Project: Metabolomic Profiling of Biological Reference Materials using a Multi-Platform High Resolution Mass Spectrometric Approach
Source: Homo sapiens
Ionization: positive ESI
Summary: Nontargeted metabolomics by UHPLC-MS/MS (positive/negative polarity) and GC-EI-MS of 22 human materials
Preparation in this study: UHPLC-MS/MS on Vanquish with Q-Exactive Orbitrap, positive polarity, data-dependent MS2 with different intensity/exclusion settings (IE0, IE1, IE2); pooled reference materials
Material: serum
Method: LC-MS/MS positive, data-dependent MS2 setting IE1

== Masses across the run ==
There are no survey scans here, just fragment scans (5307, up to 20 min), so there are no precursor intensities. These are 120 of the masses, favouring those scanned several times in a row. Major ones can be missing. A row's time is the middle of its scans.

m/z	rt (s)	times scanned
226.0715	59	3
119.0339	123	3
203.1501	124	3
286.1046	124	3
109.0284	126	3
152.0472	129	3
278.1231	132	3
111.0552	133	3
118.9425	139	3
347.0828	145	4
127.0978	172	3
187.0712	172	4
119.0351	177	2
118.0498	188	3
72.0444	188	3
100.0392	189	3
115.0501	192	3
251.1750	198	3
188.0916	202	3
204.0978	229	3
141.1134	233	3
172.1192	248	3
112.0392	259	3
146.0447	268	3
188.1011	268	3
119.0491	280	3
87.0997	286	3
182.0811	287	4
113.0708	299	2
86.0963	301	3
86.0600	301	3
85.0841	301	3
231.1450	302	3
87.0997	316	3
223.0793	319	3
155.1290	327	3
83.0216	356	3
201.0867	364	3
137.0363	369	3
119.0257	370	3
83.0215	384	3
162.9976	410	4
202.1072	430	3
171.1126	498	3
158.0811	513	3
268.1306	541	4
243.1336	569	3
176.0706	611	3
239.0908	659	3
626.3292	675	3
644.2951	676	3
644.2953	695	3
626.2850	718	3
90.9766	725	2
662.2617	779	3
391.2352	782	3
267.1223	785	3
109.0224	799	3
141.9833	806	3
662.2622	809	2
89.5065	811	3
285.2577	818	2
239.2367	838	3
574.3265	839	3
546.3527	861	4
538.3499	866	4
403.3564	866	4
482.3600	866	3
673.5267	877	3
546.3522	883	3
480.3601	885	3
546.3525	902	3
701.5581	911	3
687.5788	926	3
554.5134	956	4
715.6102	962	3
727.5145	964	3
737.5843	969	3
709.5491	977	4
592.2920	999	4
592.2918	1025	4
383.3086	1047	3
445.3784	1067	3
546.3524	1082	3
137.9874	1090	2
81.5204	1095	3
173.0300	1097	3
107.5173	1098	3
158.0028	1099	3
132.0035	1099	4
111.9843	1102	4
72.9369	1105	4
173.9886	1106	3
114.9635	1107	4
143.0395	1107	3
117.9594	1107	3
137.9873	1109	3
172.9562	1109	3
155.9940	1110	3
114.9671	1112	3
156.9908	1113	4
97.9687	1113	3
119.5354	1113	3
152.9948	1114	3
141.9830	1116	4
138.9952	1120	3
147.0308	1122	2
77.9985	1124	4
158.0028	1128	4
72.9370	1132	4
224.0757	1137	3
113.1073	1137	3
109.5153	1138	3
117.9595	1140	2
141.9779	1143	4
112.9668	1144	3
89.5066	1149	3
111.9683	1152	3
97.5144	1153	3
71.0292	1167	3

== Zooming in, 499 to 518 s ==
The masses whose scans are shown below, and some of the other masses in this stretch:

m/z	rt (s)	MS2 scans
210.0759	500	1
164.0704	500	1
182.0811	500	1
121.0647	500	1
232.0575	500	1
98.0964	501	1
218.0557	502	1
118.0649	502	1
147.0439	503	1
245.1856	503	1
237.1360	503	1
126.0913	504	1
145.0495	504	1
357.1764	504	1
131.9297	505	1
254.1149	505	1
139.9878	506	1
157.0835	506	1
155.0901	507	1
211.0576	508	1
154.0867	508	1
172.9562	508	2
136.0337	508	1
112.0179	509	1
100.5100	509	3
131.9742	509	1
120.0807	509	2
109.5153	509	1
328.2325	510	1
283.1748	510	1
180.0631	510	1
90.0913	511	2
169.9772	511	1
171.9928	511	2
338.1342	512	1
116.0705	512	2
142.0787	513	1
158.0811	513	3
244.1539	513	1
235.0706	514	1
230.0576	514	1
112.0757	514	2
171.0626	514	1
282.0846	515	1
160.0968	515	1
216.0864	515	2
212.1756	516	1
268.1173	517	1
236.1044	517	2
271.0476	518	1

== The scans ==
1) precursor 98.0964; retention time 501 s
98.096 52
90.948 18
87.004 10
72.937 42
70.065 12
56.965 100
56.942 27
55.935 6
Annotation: Ion formula C6H12N+; adduct and structure open. May be an in-source fragment. Some main peaks are unassigned, so the spectrum may be mixed.

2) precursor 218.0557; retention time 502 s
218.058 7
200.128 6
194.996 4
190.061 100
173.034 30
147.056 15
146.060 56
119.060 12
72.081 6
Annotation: Ion C10H8N3O3+, likely [M+H]+ of C10H7N3O3; structure open.
Peaks: 119.060 = C7H7N2+ (C3HNO3 lost) | 146.060 = C9H8NO+ (CN2O2 lost) | 147.056 = C8H7N2O+ (C2HNO2 lost) | 173.034 = C9H5N2O2+ (CH3NO lost) | 190.061 = C9H8N3O2+ (CO lost) | 218.058 = precursor

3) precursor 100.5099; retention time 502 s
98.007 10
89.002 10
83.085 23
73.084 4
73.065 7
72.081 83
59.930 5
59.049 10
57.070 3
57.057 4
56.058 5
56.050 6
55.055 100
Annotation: Unassigned.

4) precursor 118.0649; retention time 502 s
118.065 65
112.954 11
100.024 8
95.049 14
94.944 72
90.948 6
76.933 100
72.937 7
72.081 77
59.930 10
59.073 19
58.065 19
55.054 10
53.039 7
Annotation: Ion formula C8H8N+; adduct and structure open.

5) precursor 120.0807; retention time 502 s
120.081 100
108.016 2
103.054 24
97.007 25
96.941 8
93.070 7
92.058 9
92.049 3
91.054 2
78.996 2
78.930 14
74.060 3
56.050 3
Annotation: Ion formula C8H10N+; adduct and structure open.

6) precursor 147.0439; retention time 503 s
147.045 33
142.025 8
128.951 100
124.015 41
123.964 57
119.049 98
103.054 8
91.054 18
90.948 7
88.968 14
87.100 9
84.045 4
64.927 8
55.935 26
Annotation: Ion formula C9H7O2+; adduct and structure open. May be an in-source fragment.

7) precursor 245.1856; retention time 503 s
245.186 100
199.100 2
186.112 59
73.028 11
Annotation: Best ion formula, uncertain: C12H25N2O3+. Likely class: Carboxylic acids and derivatives.
Structure candidates for C12H25N2O3 [M]+, most likely first: CCC(C)C(NC(=O)CC[N+](C)(C)C)C(=O)O (in silico): 0.07 | CC(C)CC(NC(=O)CC[N+](C)(C)C)C(=O)O (in silico): 0.03 | none of these: 0.90
Peaks: 73.028 = C3H5O2+ (C9H20N2O lost) | 186.112 = C9H16NO3+ (C3H9N lost) | 245.186 = precursor

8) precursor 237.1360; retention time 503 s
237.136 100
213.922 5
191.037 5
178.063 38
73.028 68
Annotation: Best ion formula, uncertain: C11H22KN2O+. This ion alone may not settle the call.

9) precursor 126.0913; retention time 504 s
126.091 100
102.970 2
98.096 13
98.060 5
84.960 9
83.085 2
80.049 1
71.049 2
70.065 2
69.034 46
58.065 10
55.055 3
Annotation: Ion formula C7H12NO+; adduct and structure open.
Peaks: 55.055 = C4H7+ (C3H5NO lost) | 58.065 = C3H8N+ (C4H4O lost) | 69.034 = C4H5O+ (C3H7N lost) | 70.065 = C4H8N+ (C3H4O lost) | 83.085 = C6H11+ (HNCO lost) | 98.060 = C5H8NO+ (C2H4 lost) | 98.096 = C6H12N+ (CO lost) | 126.091 = precursor

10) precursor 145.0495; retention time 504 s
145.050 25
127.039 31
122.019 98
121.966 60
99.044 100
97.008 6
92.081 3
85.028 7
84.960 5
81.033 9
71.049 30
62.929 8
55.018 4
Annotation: Ion formula C6H9O4+; adduct and structure open.
Peaks: 71.049 = C4H7O+ (C2H2O3 lost) | 81.033 = C5H5O+ (CH2O2 + H2O lost) | 85.028 = C4H5O2+ (C2H4O2 lost) | 99.044 = C5H7O2+ (CH2O2 lost) | 127.039 = C6H7O3+ (H2O lost) | 145.050 = precursor

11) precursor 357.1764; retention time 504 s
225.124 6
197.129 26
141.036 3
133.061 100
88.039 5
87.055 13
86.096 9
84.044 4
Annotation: Ion C15H25N4O6+, likely [M+H]+ of C15H24N4O6; structure open.
Structure candidates for C15H24N4O6 [M+H]+, most likely first: CC(C)CC(NC(=O)C1CCC(=O)N1)C(=O)NC(CC(N)=O)C(=O)O (in silico): 0.06 | CCC(C)C(NC(=O)C1CCC(=O)N1)C(=O)NC(CC(N)=O)C(=O)O (in silico): 0.05 | none of these: 0.89
Peaks: 86.096 = C5H12N+ | 87.055 = C3H7N2O+ | 88.039 = C3H6NO2+ | 133.061 = C4H9N2O3+ | 197.129 = C10H17N2O2+ (C5H8N2O4 lost) | 225.124 = C11H17N2O3+ (C4H8N2O3 lost)

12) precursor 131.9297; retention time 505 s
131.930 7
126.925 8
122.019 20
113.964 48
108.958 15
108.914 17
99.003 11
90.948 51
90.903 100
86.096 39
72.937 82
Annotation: Reads as inorganic or metal-containing ion.

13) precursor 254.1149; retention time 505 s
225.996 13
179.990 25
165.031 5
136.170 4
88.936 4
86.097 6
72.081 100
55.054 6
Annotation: Best ion formula, uncertain: C11H21KNO3+. This ion alone may not settle the call.
Peaks: 55.054 = C4H7+ (C7H14KNO3 lost) | 72.081 = C4H10N+ (C7H11KO3 lost) | 86.097 = C5H12N+ (C6H9KO3 lost) | 165.031 = C7H10KO2+ (C4H11NO lost)

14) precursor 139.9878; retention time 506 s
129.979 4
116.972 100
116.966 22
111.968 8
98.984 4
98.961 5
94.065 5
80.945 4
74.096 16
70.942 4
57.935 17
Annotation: Reads as inorganic or metal-containing ion.

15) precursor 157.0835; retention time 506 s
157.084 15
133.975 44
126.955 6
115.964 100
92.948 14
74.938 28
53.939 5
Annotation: Best ion formula, uncertain: C6H14NaO3+. This ion alone may not settle the call. Some main peaks are unassigned, so the spectrum may be mixed.

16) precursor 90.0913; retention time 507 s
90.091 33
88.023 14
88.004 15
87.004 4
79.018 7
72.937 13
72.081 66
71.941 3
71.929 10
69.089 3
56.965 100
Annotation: Ion formula C4H12NO+; adduct and structure open. This ion alone may not settle the call. Some main peaks are unassigned, so the spectrum may be mixed.

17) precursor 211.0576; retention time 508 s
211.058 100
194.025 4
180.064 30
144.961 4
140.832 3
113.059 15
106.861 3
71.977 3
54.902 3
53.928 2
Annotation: Best ion formula, uncertain: C8H12NaO5+. This ion alone may not settle the call.

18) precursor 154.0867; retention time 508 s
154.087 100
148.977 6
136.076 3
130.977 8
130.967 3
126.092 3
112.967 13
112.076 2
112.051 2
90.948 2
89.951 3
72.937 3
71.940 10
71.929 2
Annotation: Best ion formula, uncertain: C8H12NO2+.

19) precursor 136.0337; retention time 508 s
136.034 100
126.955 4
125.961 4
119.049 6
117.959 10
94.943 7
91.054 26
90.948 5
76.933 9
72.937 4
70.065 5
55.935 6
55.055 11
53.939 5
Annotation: Fragments with one fitting formula: 91.054 C7H7+. Often a marker: 91.054 (benzyl or tropylium); isomers are possible.

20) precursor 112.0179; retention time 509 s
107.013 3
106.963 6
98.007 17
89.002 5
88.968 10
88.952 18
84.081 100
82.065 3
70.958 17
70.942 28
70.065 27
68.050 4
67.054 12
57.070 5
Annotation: Reads as inorganic or metal-containing ion.

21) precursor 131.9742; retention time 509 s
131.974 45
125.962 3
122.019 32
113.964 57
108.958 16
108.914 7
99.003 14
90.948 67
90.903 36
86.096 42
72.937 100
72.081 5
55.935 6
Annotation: Reads as inorganic or metal-containing ion.

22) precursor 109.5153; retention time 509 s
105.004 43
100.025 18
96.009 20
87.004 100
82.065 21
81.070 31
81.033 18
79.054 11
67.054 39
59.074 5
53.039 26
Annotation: No annotation.

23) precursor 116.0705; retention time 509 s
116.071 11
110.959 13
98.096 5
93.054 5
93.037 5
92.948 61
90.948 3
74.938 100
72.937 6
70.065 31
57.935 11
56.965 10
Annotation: Ion formula C5H10NO2+; adduct and structure open. Some main peaks are unassigned, so the spectrum may be mixed.

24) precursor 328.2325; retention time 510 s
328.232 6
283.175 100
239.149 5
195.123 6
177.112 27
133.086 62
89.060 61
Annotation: Tentatively CCOCCOCCOCCOCCOCCOCCO (C14H30O7, [M+NH4]+). Likely class: Organooxygen compounds.
Structure candidates for C14H30O7 [M+NH4]+, most likely first: CCOCCOCCOCCOCCOCCOCCO: 0.63 | none of these: 0.37
Peaks: 89.060 = C4H9O2+ | 133.086 = C6H13O3+ | 177.112 = C8H17O4+ | 195.123 = C8H19O5+ (C6H15NO2 lost) | 239.149 = C10H23O6+ (C4H11NO lost) | 283.175 = C12H27O7+ (C2H7N lost) | 328.232 = precursor

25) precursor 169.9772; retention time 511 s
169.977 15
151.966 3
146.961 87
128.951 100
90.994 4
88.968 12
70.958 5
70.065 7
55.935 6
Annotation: Reads as inorganic or metal-containing ion.

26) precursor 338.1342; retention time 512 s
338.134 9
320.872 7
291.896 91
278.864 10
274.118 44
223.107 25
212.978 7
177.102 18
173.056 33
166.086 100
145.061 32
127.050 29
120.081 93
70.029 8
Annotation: Tentatively Asp-Gly-Phe, NC(CC(=O)O)C(=O)NCC(=O)NC(Cc1ccccc1)C(=O)O or a related isomer (C15H19N3O6, [M+H]+).
Peaks: 70.029 = C3H4NO+ | 120.081 = C8H10N+ | 127.050 = C5H7N2O2+ | 145.061 = C5H9N2O3+ (C10H11NO3 lost) | 166.086 = C9H12NO2+ (C6H8N2O4 lost) | 173.056 = C6H9N2O4+ (C9H11NO2 lost) | 177.102 = C10H13N2O+ (C5H7NO5 lost) | 223.107 = C11H15N2O3+ (C4H5NO3 lost) | 274.118 = C14H16N3O3+ (CH2O2 + H2O lost) | 338.134 = precursor

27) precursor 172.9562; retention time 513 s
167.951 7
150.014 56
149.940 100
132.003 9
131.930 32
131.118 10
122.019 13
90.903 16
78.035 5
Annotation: Likely iron adduct ion: FeC4H6N2Cl+.

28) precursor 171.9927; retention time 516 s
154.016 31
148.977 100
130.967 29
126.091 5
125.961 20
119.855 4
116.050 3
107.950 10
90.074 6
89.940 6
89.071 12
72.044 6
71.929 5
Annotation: Reads as inorganic or metal-containing ion.

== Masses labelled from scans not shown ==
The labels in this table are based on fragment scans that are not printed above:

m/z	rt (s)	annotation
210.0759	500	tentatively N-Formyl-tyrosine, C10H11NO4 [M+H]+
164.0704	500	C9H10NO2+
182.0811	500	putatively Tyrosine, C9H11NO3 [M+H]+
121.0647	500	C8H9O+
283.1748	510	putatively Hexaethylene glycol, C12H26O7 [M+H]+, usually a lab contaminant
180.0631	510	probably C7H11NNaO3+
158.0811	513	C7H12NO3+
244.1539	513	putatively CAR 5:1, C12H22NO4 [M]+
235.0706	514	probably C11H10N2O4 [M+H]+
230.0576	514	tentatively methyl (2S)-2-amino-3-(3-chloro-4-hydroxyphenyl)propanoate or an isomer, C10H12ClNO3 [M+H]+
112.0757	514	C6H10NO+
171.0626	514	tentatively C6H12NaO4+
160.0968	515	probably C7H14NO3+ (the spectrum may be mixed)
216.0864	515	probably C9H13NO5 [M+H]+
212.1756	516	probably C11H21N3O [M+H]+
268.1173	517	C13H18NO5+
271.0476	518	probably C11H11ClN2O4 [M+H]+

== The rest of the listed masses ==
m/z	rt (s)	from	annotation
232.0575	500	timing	probably [M+Na]+ of the molecule that gives 210.0759 (tentatively N-Formyl-tyrosine)
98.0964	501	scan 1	probably C6H12N+ (the spectrum may be mixed)
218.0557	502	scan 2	probably C10H7N3O3 [M+H]+
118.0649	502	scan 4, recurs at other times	probably C8H8N+ (perhaps background, or a peak's tail)
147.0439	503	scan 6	probably C9H7O2+
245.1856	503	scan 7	tentatively C12H25N2O3+
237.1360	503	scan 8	tentatively C11H22KN2O+
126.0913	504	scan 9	C7H12NO+
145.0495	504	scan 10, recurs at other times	C6H9O4+ (perhaps background, or a peak's tail)
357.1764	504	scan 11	probably C15H24N4O6 [M+H]+
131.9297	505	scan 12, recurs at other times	probably an inorganic or metal-containing ion (perhaps background, or a peak's tail)
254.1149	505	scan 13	tentatively C11H21KNO3+
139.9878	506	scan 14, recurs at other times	probably an inorganic or metal-containing ion (perhaps background, or a peak's tail)
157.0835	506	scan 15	tentatively C6H14NaO3+ (the spectrum may be mixed)
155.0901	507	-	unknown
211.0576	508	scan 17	tentatively C8H12NaO5+
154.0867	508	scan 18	tentatively C8H12NO2+
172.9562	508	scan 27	probably an iron adduct ion
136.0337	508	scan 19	unknown
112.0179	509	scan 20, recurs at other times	probably an inorganic or metal-containing ion (perhaps background, or a peak's tail)
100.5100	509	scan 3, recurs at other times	unknown (perhaps background, or a peak's tail)
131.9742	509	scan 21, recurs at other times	probably an inorganic or metal-containing ion (perhaps background, or a peak's tail)
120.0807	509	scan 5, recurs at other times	probably C8H10N+ (perhaps background, or a peak's tail)
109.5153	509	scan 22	unknown
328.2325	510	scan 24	tentatively CCOCCOCCOCCOCCOCCOCCO, C14H30O7 [M+NH4]+, usually a lab contaminant
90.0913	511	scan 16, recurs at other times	probably C4H12NO+ (the spectrum may be mixed) (perhaps background, or a peak's tail)
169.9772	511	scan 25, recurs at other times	probably an inorganic or metal-containing ion (perhaps background, or a peak's tail)
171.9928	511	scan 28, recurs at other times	probably an inorganic or metal-containing ion (perhaps background, or a peak's tail)
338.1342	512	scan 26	tentatively Asp-Gly-Phe or an isomer, C15H19N3O6 [M+H]+
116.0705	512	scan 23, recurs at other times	probably C5H10NO2+ (the spectrum may be mixed) (perhaps background, or a peak's tail)
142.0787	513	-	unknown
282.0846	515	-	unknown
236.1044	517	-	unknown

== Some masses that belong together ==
- At 500 s, 2 masses probably come from one molecule, tentatively N-Formyl-tyrosine (C10H11NO4): 210.0759 [M+H]+ and 232.0575 [M+Na]+.